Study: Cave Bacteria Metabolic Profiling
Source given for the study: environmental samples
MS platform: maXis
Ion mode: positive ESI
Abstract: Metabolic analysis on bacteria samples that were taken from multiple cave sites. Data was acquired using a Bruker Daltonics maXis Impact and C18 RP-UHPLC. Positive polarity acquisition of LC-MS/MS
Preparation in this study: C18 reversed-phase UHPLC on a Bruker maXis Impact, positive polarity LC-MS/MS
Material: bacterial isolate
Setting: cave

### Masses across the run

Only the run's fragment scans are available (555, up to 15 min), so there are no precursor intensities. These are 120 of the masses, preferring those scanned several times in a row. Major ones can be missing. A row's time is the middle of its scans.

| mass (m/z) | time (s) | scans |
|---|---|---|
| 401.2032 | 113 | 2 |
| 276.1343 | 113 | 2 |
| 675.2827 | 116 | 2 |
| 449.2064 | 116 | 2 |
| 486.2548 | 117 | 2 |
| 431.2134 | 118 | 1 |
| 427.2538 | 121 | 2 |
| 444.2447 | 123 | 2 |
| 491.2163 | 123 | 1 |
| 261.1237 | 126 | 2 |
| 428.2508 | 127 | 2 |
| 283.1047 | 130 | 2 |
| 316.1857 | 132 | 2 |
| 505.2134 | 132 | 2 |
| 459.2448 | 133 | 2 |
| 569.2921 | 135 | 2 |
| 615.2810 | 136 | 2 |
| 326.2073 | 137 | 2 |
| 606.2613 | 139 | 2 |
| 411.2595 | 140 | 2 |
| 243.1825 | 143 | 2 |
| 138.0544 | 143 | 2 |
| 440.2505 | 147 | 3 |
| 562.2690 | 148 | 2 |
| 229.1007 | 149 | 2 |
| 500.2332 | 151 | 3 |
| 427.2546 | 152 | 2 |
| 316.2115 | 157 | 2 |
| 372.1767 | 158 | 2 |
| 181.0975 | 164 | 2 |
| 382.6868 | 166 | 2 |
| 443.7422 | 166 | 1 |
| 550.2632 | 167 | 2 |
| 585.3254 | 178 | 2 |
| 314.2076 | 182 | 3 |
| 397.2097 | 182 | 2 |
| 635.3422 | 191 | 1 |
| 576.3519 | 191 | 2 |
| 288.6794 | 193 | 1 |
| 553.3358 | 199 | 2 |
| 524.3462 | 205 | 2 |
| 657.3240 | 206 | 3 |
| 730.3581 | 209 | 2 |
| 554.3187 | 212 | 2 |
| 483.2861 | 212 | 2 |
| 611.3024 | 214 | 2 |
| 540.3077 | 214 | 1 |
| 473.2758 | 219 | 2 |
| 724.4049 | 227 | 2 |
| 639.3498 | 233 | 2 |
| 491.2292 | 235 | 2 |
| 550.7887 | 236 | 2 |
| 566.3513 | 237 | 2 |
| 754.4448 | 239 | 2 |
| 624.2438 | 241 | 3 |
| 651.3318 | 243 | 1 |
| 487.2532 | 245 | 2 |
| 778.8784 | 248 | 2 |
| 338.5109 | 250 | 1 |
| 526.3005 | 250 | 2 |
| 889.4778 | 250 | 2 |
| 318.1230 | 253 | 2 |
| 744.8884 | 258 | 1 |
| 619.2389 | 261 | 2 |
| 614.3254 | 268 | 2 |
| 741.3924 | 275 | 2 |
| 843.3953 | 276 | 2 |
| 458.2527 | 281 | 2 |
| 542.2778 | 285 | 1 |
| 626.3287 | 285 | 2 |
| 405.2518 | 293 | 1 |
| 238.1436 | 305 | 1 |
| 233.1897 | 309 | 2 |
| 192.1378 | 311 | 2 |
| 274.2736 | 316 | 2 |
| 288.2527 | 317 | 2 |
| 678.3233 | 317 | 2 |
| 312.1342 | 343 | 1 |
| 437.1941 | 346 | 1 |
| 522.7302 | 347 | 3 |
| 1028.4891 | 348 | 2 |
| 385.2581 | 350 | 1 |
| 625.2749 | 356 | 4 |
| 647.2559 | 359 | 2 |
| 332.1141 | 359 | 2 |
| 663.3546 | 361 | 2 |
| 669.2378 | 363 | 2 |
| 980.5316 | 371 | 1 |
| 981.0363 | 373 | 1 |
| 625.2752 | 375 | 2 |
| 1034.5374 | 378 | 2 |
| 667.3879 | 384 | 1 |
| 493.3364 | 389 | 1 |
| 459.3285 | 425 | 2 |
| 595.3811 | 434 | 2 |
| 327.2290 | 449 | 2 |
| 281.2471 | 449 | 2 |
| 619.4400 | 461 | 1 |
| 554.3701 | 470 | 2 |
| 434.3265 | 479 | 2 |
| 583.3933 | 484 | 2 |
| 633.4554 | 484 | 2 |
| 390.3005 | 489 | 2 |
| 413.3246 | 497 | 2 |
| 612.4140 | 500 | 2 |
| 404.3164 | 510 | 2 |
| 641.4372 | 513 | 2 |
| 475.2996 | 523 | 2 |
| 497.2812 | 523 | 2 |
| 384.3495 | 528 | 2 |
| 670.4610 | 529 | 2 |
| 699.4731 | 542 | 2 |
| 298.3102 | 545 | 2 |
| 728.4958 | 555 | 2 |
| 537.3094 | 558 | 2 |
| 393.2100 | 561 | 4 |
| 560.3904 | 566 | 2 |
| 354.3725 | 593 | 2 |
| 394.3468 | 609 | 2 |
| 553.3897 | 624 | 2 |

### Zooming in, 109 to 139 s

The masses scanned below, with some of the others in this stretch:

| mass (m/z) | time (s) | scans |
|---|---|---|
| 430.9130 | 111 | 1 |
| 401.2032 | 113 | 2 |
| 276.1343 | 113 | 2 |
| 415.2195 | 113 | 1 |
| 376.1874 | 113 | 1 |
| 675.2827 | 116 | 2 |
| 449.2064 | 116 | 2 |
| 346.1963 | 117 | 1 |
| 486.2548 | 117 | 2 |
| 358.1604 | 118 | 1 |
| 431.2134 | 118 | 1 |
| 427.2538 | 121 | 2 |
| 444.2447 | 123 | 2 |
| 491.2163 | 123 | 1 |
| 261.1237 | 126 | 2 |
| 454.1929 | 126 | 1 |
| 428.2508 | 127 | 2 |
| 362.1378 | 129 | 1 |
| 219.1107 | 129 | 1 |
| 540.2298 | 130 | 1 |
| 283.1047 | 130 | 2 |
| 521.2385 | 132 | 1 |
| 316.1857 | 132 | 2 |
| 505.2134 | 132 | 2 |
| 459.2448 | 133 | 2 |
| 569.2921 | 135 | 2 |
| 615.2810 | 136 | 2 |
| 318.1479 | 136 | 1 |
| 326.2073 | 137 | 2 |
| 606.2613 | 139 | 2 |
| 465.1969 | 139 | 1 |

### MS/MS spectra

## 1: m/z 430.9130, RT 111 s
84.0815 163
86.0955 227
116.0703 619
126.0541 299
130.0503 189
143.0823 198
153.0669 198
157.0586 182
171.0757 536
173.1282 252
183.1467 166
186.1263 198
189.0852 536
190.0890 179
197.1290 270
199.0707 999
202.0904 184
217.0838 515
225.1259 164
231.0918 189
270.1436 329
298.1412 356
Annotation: Reads as salt cluster ion. This scan alone may not settle the call. Confidence 0.63.

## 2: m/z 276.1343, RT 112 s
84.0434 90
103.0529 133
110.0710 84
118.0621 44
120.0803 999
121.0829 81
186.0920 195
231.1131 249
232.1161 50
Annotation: Tentatively Cyclo(S-Phe-S-Gln), NC(=O)CCC1NC(=O)C(Cc2ccccc2)NC1=O or a related isomer (C14H17N3O3, [M+H]+). Confidence 0.63. Likely class: Carboxylic acids and derivatives.
Annotated peaks:
  84.0434 C4H6NO+
  103.0529 C8H7+
  110.0710 C5H8N3+
  118.0621 C3H8N3O2+
  120.0803 C8H10N+
  186.0920 C12H12NO+
  231.1131 C13H15N2O2+

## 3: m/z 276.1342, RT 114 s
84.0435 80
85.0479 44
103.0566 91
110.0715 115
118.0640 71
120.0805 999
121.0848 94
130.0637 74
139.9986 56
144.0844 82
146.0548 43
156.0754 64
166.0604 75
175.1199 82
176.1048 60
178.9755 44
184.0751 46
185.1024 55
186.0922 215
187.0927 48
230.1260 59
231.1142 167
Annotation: Tentatively Cyclo(S-Phe-S-Gln), NC(=O)CCC1NC(=O)C(Cc2ccccc2)NC1=O or a related isomer (C14H17N3O3, [M+H]+). This scan alone may not settle the call. Confidence 0.61.
Annotated peaks:
  84.0435 C4H6NO+
  110.0715 C5H8N3+
  118.0640 C8H8N+
  120.0805 C8H10N+
  130.0637 C9H8N+
  146.0548 C4H8N3O3+
  156.0754 C6H10N3O2+
  166.0604 C7H8N3O2+
  176.1048 C6H14N3O3+
  184.0751 C12H10NO+
  186.0922 C12H12NO+
  231.1142 C13H15N2O2+

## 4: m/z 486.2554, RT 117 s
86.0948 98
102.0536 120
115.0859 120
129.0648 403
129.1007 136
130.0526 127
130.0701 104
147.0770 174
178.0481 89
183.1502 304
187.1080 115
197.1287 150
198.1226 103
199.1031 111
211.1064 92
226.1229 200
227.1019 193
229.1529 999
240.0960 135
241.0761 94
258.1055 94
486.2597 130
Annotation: C21H36N5O8+; most likely C21H35N5O8 as [M+H]+. No structure assigned. This scan alone may not settle the call. Confidence 0.92.
Annotated peaks:
  86.0948 C5H12N+
  115.0859 C5H11N2O+
  129.0648 C5H9N2O2+
  147.0770 C5H11N2O3+
  183.1502 C10H19N2O+
  187.1080 C8H15N2O3+
  197.1287 C10H17N2O2+
  198.1226 C9H16N3O2+
  199.1031 C4H15N4O5+
  226.1229 C15H16NO+
  227.1019 C10H15N2O4+
  229.1529 C11H21N2O3+
  486.2597 precursor

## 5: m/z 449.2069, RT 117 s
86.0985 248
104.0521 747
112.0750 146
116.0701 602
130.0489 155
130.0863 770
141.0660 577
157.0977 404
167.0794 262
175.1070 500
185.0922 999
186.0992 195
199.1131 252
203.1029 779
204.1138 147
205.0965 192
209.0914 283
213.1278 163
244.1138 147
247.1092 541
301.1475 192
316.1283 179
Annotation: Tentatively CSCCC(NC(=O)C(NC(=O)C(N)C(C)O)C(C)O)C(=O)N1CCCC1C(=O)O or a related isomer (C18H32N4O7S, [M+H]+). Confidence 0.55. Likely class: Carboxylic acids and derivatives.
Annotated peaks:
  104.0521 C4H10NS+
  112.0750 C6H10NO+
  116.0701 C5H10NO2+
  130.0489 C5H8NO3+
  130.0863 C6H12NO2+
  141.0660 C6H9N2O2+
  157.0977 C7H13N2O2+
  175.1070 C7H15N2O3+
  185.0922 C8H13N2O3+
  203.1029 C8H15N2O4+
  204.1138 C11H14N3O+
  205.0965 C11H13N2O2+
  209.0914 C10H13N2O3+
  213.1278 C15H17O+
  247.1092 C10H19N2O3S+
  316.1283 C16H18N3O4+

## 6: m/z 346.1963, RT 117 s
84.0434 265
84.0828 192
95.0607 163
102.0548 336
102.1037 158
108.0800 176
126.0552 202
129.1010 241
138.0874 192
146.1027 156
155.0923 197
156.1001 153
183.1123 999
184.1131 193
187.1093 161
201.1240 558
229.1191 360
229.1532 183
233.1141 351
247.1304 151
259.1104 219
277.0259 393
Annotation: C15H28N3O6+; most likely C15H27N3O6 as [M+H]+. No structure assigned. This scan alone may not settle the call. Confidence 0.84.
Annotated peaks:
  84.0434 C4H6NO+
  95.0607 C5H7N2+
  102.0548 C4H8NO2+
  102.1037 C4H12N3+
  108.0800 C7H10N+
  126.0552 C6H8NO2+
  129.1010 C6H13N2O+
  138.0874 C3H12N3O3+
  183.1123 C9H15N2O2+
  187.1093 C8H15N2O3+
  201.1240 C9H17N2O3+
  229.1191 C10H17N2O4+
  229.1532 C11H21N2O3+
  233.1141 C9H17N2O5+
  247.1304 C10H19N2O5+
Ranked candidates for C15H27N3O6 [M+H]+:
  Glu-Val-Val, CC(C)C(NC(=O)C(NC(=O)C(N)CCC(=O)O)C(C)C)C(=O)O: 30%
  something else: 70%

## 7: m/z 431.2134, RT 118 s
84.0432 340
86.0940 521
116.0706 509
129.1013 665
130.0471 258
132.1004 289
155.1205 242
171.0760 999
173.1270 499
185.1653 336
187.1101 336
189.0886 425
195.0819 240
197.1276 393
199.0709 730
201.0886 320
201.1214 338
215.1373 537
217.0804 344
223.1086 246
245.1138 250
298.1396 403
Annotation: C18H31N4O8+; most likely C18H30N4O8 as [M+H]+. No structure assigned. This scan alone may not settle the call. Confidence 0.91.
Annotated peaks:
  116.0706 C5H10NO2+
  129.1013 C6H13N2O+
  171.0760 C7H11N2O3+
  173.1270 C8H17N2O2+
  185.1653 C10H21N2O+
  189.0886 C7H13N2O4+
  195.0819 C14H11O+
  197.1276 C10H17N2O2+
  199.0709 C8H11N2O4+
  201.0886 C8H13N2O4+
  201.1214 C9H17N2O3+
  215.1373 C10H19N2O3+
  223.1086 C11H15N2O3+
  245.1138 C10H17N2O5+
  298.1396 C13H20N3O5+
Ranked candidates for C18H30N4O8 [M+H]+:
  CC(C)C(NC(=O)C(CCC(=O)O)NC(=O)C1CCCN1C(=O)C(N)CO)C(=O)O (in silico): 20%
  something else: 80%

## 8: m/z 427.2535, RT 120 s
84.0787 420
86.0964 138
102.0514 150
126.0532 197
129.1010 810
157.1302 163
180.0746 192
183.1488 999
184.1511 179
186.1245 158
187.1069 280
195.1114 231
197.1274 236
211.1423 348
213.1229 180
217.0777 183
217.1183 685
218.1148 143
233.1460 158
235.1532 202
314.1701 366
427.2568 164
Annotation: C20H35N4O6+; most likely C20H34N4O6 as [M+H]+. No structure assigned. This scan alone may not settle the call. Confidence 0.90.
Annotated peaks:
  86.0964 C5H12N+
  129.1010 C6H13N2O+
  183.1488 C10H19N2O+
  186.1245 C8H16N3O2+
  187.1069 C8H15N2O3+
  195.1114 C10H15N2O2+
  197.1274 C10H17N2O2+
  213.1229 C10H17N2O3+
  217.0777 C15H9N2+
  217.1183 C9H17N2O4+
  218.1148 C8H16N3O4+
  314.1701 C14H24N3O5+
  427.2568 precursor

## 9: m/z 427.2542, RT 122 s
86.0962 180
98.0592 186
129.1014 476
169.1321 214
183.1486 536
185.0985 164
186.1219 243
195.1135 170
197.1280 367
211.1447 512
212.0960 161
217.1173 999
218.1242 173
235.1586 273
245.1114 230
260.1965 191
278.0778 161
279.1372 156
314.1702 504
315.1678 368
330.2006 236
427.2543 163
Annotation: C20H35N4O6+; most likely C20H34N4O6 as [M+H]+. No structure assigned. This scan alone may not settle the call. Confidence 0.88.
Annotated peaks:
  86.0962 C5H12N+
  98.0592 C5H8NO+
  129.1014 C6H13N2O+
  169.1321 C9H17N2O+
  183.1486 C10H19N2O+
  186.1219 C8H16N3O2+
  195.1135 C10H15N2O2+
  197.1280 C10H17N2O2+
  211.1447 C11H19N2O2+
  217.1173 C9H17N2O4+
  245.1114 C10H17N2O5+
  260.1965 C12H26N3O3+
  314.1702 C14H24N3O5+
  330.2006 C15H28N3O5+
  427.2543 precursor

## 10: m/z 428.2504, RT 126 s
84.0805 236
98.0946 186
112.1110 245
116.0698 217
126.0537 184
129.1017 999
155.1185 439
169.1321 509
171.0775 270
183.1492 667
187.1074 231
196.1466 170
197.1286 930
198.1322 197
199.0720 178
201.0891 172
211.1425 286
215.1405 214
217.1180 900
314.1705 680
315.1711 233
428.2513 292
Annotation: C19H34N5O6+; most likely C19H33N5O6 as [M+H]+. No structure assigned. This scan alone may not settle the call. Confidence 0.92.
Annotated peaks:
  84.0805 C5H10N+
  98.0946 C6H12N+
  112.1110 C7H14N+
  116.0698 C5H10NO2+
  129.1017 C6H13N2O+
  155.1185 C8H15N2O+
  171.0775 C7H11N2O3+
  183.1492 C10H19N2O+
  187.1074 C8H15N2O3+
  197.1286 C10H17N2O2+
  199.0720 C8H11N2O4+
  215.1405 C10H19N2O3+
  217.1180 C9H17N2O4+
  314.1705 C14H24N3O5+
  428.2513 precursor
Ranked candidates for C19H33N5O6 [M+H]+:
  CCC(C)C(NC(=O)C(C)N)C(=O)N1CCCC1C(=O)NC(CCC(N)=O)C(=O)O (in silico): 12%
  CC(C)CC(NC(=O)C(C)N)C(=O)N1CCCC1C(=O)NC(CCC(N)=O)C(=O)O (in silico): 8%
  something else: 80%

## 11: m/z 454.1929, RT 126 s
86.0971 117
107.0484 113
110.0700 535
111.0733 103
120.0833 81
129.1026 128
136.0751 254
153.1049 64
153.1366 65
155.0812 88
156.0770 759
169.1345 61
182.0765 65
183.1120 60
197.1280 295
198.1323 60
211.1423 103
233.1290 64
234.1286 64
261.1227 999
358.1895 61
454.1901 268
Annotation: By mass alone: 86.0971 C5H12N+. No confident formula. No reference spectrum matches.

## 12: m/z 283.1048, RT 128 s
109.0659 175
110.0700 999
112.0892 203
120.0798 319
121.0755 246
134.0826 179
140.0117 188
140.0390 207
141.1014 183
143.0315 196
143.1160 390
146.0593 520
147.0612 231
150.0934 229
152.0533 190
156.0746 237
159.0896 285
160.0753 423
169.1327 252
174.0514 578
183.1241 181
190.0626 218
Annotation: Likely cyclo(tyrosyl-prolyl), O=C1NC(Cc2ccc(O)cc2)C(=O)N2CCCC12 or a close isomer (C14H16N2O3, [M+Na]+). Another ion of the same compound would help confirm this. Confidence 0.85.
Annotated peaks:
  109.0659 C7H9O+
  134.0826 C5H12NO3+
  159.0896 C8H12N2Na+
  160.0753 C10H10NO+
  174.0514 C8H9NNaO2+
  190.0626 C12H9NNa+

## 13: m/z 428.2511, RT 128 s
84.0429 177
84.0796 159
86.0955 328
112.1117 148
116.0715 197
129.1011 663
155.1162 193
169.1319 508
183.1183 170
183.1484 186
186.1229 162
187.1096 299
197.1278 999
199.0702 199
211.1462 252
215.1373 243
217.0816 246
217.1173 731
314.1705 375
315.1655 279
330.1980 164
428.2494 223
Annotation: C19H34N5O6+; most likely C19H33N5O6 as [M+H]+. No structure assigned. Confidence 0.88. Likely class: Polypeptides. This scan alone may not settle the call.
Annotated peaks:
  84.0796 C5H10N+
  86.0955 C5H12N+
  112.1117 C7H14N+
  116.0715 C5H10NO2+
  183.1183 C14H15+
  183.1484 C10H19N2O+
  186.1229 C8H16N3O2+
  187.1096 C8H15N2O3+
  197.1278 C10H17N2O2+
  217.0816 C8H13N2O5+
  217.1173 C9H17N2O4+
  314.1705 C14H24N3O5+
  315.1655 C13H23N4O5+
  428.2494 precursor
Ranked candidates for C19H33N5O6 [M+H]+:
  CCC(C)C(NC(=O)C(C)N)C(=O)N1CCCC1C(=O)NC(CCC(N)=O)C(=O)O (in silico): 11%
  CC(C)CC(NC(=O)C(C)N)C(=O)N1CCCC1C(=O)NC(CCC(N)=O)C(=O)O (in silico): 7%
  something else: 82%

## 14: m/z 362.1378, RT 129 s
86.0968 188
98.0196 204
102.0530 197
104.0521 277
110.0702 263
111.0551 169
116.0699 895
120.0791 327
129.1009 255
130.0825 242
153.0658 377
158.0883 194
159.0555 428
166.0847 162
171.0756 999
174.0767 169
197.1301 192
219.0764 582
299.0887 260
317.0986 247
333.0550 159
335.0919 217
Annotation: Tentatively Asp-Met-Pro, CSCCC(NC(=O)C(N)CC(=O)O)C(=O)N1CCCC1C(=O)O or a related isomer (C14H23N3O6S, [M+H]+). This scan alone may not settle the call. Confidence 0.52.
Annotated peaks:
  86.0968 C5H12N+
  104.0521 C4H10NS+
  110.0702 C5H8N3+
  111.0551 C5H7N2O+
  116.0699 C5H10NO2+
  120.0791 C8H10N+
  129.1009 C6H13N2O+
  153.0658 C7H9N2O2+
  159.0555 C9H7N2O+
  166.0847 C9H12NO2+
  171.0756 C7H11N2O3+
  174.0767 C7H12NO4+
  197.1301 C10H17N2O2+
  219.0764 C11H11N2O3+
Ranked candidates for C14H23N3O6S [M+H]+:
  Asp-Met-Pro, CSCCC(NC(=O)C(N)CC(=O)O)C(=O)N1CCCC1C(=O)O: 36%
  Met-Asp-Pro, CSCCC(N)C(=O)NC(CC(=O)O)C(=O)N1CCCC1C(=O)O: 4%
  something else: 60%

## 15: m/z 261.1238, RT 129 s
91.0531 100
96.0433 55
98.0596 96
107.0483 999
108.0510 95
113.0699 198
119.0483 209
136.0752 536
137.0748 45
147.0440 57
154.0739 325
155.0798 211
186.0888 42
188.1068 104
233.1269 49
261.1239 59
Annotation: Appears at about the same time as scan 12, and together they fit one molecule, C14H16N2O3, as [M+Na]+ there and [M+H]+ here. Putatively cyclo(tyrosyl-prolyl) (C14H16N2O3, [M+H]+): O=C1NC(Cc2ccc(O)cc2)C(=O)N2CCCC12 No standard was run, so an isomer is possible.
Annotated peaks:
  91.0531 C7H7+ benzyl/tropylium
  96.0433 C5H6NO+
  98.0596 C5H8NO+
  107.0483 C7H7O+ hydroxybenzyl
  113.0699 C5H9N2O+
  119.0483 C8H7O+
  136.0752 C8H10NO+ tyrosine immonium
  147.0440 C9H7O2+
  155.0798 C7H11N2O2+ from *C1NC(=O)C2CCCN2C1=O
  188.1068 C12H14NO+
  233.1269 C13H17N2O2+
  261.1239 precursor

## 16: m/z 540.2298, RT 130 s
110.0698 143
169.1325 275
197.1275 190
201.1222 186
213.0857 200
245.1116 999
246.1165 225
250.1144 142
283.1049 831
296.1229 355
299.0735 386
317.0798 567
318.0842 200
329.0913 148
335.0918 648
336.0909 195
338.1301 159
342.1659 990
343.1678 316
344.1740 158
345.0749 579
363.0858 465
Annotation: No confident formula. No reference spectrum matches.

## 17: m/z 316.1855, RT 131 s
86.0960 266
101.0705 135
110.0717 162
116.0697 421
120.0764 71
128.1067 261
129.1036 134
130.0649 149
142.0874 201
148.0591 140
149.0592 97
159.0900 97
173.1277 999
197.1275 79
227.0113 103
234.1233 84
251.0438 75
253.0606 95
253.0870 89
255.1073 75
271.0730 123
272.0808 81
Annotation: C14H26N3O5+; most likely C14H25N3O5 as [M+H]+. No structure assigned. This scan alone may not settle the call. Confidence 0.90.
Annotated peaks:
  86.0960 C5H12N+
  101.0705 C4H9N2O+
  110.0717 C5H8N3+
  116.0697 C5H10NO2+
  120.0764 C3H10N3O2+
  128.1067 C7H14NO+
  129.1036 C6H13N2O+
  130.0649 C9H8N+
  142.0874 C7H12NO2+
  148.0591 C5H10NO4+
  149.0592 C9H9O2+
  159.0900 C10H11N2+
  173.1277 C8H17N2O2+
  197.1275 C10H17N2O2+
  234.1233 C12H16N3O2+

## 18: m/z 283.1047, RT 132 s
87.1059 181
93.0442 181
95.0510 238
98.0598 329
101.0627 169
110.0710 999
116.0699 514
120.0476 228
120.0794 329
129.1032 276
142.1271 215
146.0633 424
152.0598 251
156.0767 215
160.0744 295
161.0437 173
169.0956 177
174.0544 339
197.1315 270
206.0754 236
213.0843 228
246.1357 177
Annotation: Likely cyclo(tyrosyl-prolyl), O=C1NC(Cc2ccc(O)cc2)C(=O)N2CCCC12 or a close isomer (C14H16N2O3, [M+Na]+). Confidence 0.85. Likely class: Carboxylic acids and derivatives. Another ion of the same compound would help confirm this.
Annotated peaks:
  95.0510 C6H7O+
  98.0598 C5H8NO+
  116.0699 C5H10NO2+
  129.1032 C6H13N2O+

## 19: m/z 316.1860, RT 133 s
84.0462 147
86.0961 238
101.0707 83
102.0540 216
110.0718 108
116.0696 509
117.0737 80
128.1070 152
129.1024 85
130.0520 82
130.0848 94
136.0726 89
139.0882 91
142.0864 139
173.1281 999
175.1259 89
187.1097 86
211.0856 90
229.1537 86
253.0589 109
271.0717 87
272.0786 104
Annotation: C14H26N3O5+; most likely C14H25N3O5 as [M+H]+. No structure assigned. This scan alone may not settle the call. Confidence 0.91.
Annotated peaks:
  84.0462 C4H6NO+
  86.0961 C5H12N+
  101.0707 C4H9N2O+
  102.0540 C4H8NO2+
  110.0718 C5H8N3+
  116.0696 C5H10NO2+
  128.1070 C7H14NO+
  129.1024 C6H13N2O+
  130.0848 C6H12NO2+
  136.0726 C3H10N3O3+
  139.0882 C7H11N2O+
  142.0864 C7H12NO2+
  173.1281 C8H17N2O2+
  229.1537 C11H21N2O3+

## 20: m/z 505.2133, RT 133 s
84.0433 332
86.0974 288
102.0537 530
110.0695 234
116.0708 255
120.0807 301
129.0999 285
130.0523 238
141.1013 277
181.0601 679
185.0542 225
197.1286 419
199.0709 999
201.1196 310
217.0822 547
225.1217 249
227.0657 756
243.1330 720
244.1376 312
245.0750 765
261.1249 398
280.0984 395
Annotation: C20H33N4O11+; most likely C20H32N4O11 as [M+H]+. No structure assigned. This scan alone may not settle the call. Confidence 0.93.
Annotated peaks:
  86.0974 C5H12N+
  110.0695 C5H8N3+
  116.0708 C5H10NO2+
  120.0807 C8H10N+
  141.1013 C7H13N2O+
  181.0601 C8H9N2O3+
  185.0542 C7H9N2O4+
  197.1286 C10H17N2O2+
  199.0709 C8H11N2O4+
  217.0822 C8H13N2O5+
  227.0657 C9H11N2O5+
  280.0984 C17H14NO3+

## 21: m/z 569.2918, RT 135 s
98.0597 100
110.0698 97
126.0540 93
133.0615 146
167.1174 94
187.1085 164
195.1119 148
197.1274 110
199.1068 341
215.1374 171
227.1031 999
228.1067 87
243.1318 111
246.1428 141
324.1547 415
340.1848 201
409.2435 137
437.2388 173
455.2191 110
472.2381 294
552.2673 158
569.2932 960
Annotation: C25H41N6O9+; most likely C25H40N6O9 as [M+H]+. No structure assigned. Confidence 0.85.
Annotated peaks:
  98.0597 C5H8NO+
  110.0698 C5H8N3+
  126.0540 C6H8NO2+
  133.0615 C4H9N2O3+
  167.1174 C9H15N2O+
  187.1085 C8H15N2O3+
  195.1119 C10H15N2O2+
  197.1274 C10H17N2O2+
  199.1068 C9H15N2O3+
  246.1428 C10H20N3O4+
  455.2191 C20H31N4O8+
  472.2381 C20H34N5O8+
  552.2673 C25H38N5O9+
  569.2932 precursor
Ranked candidates for C25H40N6O9 [M+H]+:
  CCC(C)C(NC(=O)C(CCC(=O)O)NC(=O)C1CCCN1C(=O)C1CCCN1)C(=O)NC(CC(N)=O)C(=O)O: 20%
  CC(C)CC(NC(=O)C(CCC(=O)O)NC(=O)C1CCCN1C(=O)C1CCCN1)C(=O)NC(CC(N)=O)C(=O)O (in silico): 4%
  something else: 76%

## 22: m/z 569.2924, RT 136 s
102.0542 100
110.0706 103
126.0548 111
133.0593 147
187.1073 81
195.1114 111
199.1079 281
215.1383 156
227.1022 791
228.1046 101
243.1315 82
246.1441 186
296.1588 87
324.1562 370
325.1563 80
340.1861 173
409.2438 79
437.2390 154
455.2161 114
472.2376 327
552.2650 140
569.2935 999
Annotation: C25H41N6O9+; most likely C25H40N6O9 as [M+H]+. No structure assigned. Confidence 0.85.
Annotated peaks:
  102.0542 C4H8NO2+
  110.0706 C5H8N3+
  126.0548 C6H8NO2+
  187.1073 C8H15N2O3+
  199.1079 C9H15N2O3+
  215.1383 C10H19N2O3+
  246.1441 C10H20N3O4+
  324.1562 C15H22N3O5+
  455.2161 C20H31N4O8+
  472.2376 C20H34N5O8+
  552.2650 C25H38N5O9+
  569.2935 precursor
Ranked candidates for C25H40N6O9 [M+H]+:
  CCC(C)C(NC(=O)C(CCC(=O)O)NC(=O)C1CCCN1C(=O)C1CCCN1)C(=O)NC(CC(N)=O)C(=O)O: 20%
  CC(C)CC(NC(=O)C(CCC(=O)O)NC(=O)C1CCCN1C(=O)C1CCCN1)C(=O)NC(CC(N)=O)C(=O)O (in silico): 4%
  something else: 76%

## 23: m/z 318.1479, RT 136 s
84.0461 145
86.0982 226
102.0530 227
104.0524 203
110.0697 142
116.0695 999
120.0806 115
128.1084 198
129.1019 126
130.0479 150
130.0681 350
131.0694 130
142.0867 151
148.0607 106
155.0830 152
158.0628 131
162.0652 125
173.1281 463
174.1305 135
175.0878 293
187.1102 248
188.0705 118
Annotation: Ion formula probably C13H24N3O4S+. The call may need more than this one scan. Confidence 0.67.
Annotated peaks:
  84.0461 C4H6NO+
  86.0982 C5H12N+
  104.0524 C4H10NS+
  110.0697 C5H8N3+
  116.0695 C5H10NO2+
  120.0806 C8H10N+
  128.1084 C7H14NO+
  129.1019 C6H13N2O+
  130.0681 C6H12NS+
  142.0867 C7H12NO2+
  148.0607 C5H10NO4+
  155.0830 C7H11N2O2+
  158.0628 C7H12NOS+
  162.0652 C8H8N3O+
  173.1281 C8H17N2O2+
  175.0878 C10H11N2O+
  188.0705 C11H10NO2+
Ranked candidates for C13H23N3O4S [M+H]+:
  Met-Ala-Pro, CSCCC(N)C(=O)NC(C)C(=O)N1CCCC1C(=O)O: 27%
  something else: 73%

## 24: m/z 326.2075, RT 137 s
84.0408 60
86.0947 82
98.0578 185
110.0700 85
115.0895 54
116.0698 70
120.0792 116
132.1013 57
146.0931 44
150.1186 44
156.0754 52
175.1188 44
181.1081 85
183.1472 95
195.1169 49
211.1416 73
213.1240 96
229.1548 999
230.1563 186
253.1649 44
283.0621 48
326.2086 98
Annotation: C16H28N3O4+; most likely C16H27N3O4 as [M+H]+. No structure assigned. Confidence 0.84.
Annotated peaks:
  86.0947 C5H12N+
  110.0700 C5H8N3+
  116.0698 C5H10NO2+
  120.0792 C8H10N+
  132.1013 C6H14NO2+
  146.0931 C5H12N3O2+
  156.0754 C6H10N3O2+
  183.1472 C10H19N2O+
  195.1169 C15H15+
  213.1240 C10H17N2O3+
  229.1548 C11H21N2O3+

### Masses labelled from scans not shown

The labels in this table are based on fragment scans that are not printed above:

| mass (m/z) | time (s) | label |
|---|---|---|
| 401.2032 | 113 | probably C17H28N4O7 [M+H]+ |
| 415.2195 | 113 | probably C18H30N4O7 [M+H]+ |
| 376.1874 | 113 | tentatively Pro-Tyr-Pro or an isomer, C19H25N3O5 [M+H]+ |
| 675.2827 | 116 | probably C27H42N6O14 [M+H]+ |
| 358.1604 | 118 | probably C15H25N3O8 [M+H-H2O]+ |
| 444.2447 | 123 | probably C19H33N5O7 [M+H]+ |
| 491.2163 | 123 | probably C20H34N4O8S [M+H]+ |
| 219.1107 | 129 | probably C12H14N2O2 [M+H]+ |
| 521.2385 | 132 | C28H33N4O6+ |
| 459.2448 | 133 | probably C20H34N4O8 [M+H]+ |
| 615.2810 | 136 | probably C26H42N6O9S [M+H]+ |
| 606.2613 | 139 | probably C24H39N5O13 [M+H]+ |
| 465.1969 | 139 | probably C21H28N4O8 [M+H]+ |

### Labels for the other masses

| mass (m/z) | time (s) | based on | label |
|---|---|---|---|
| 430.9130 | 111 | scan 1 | probably a salt cluster ion |
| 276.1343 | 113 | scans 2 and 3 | tentatively Cyclo(S-Phe-S-Gln) or an isomer, C14H17N3O3 [M+H]+ |
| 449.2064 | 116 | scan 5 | tentatively CSCCC(NC(=O)C(NC(=O)C(N)C(C)O)C(C)O)C(=O)N1CCCC1C(=O)O or an isomer, C18H32N4O7S [M+H]+ |
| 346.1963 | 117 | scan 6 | probably C15H27N3O6 [M+H]+ |
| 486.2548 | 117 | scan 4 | probably C21H35N5O8 [M+H]+ |
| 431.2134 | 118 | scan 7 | probably C18H30N4O8 [M+H]+ |
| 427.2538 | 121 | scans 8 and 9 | probably C20H34N4O6 [M+H]+ |
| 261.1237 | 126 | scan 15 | putatively cyclo(tyrosyl-prolyl), C14H16N2O3 [M+H]+ |
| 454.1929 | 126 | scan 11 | unknown |
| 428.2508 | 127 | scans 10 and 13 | probably C19H33N5O6 [M+H]+ |
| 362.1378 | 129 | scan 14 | tentatively Asp-Met-Pro or an isomer, C14H23N3O6S [M+H]+ |
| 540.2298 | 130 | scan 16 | unknown |
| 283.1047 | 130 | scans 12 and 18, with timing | probably [M+Na]+ of the molecule that gives 261.1237 (putatively cyclo(tyrosyl-prolyl)) |
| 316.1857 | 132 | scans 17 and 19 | probably C14H25N3O5 [M+H]+ |
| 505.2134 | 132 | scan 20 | probably C20H32N4O11 [M+H]+ |
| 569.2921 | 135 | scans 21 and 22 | probably C25H40N6O9 [M+H]+ |
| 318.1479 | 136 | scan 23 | tentatively C13H24N3O4S+ |
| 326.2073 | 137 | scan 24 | probably C16H27N3O4 [M+H]+ |

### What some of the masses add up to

- At 126 s, 2 masses probably come from one molecule, putatively cyclo(tyrosyl-prolyl) (C14H16N2O3): 261.1237 [M+H]+ and 283.1047 [M+Na]+.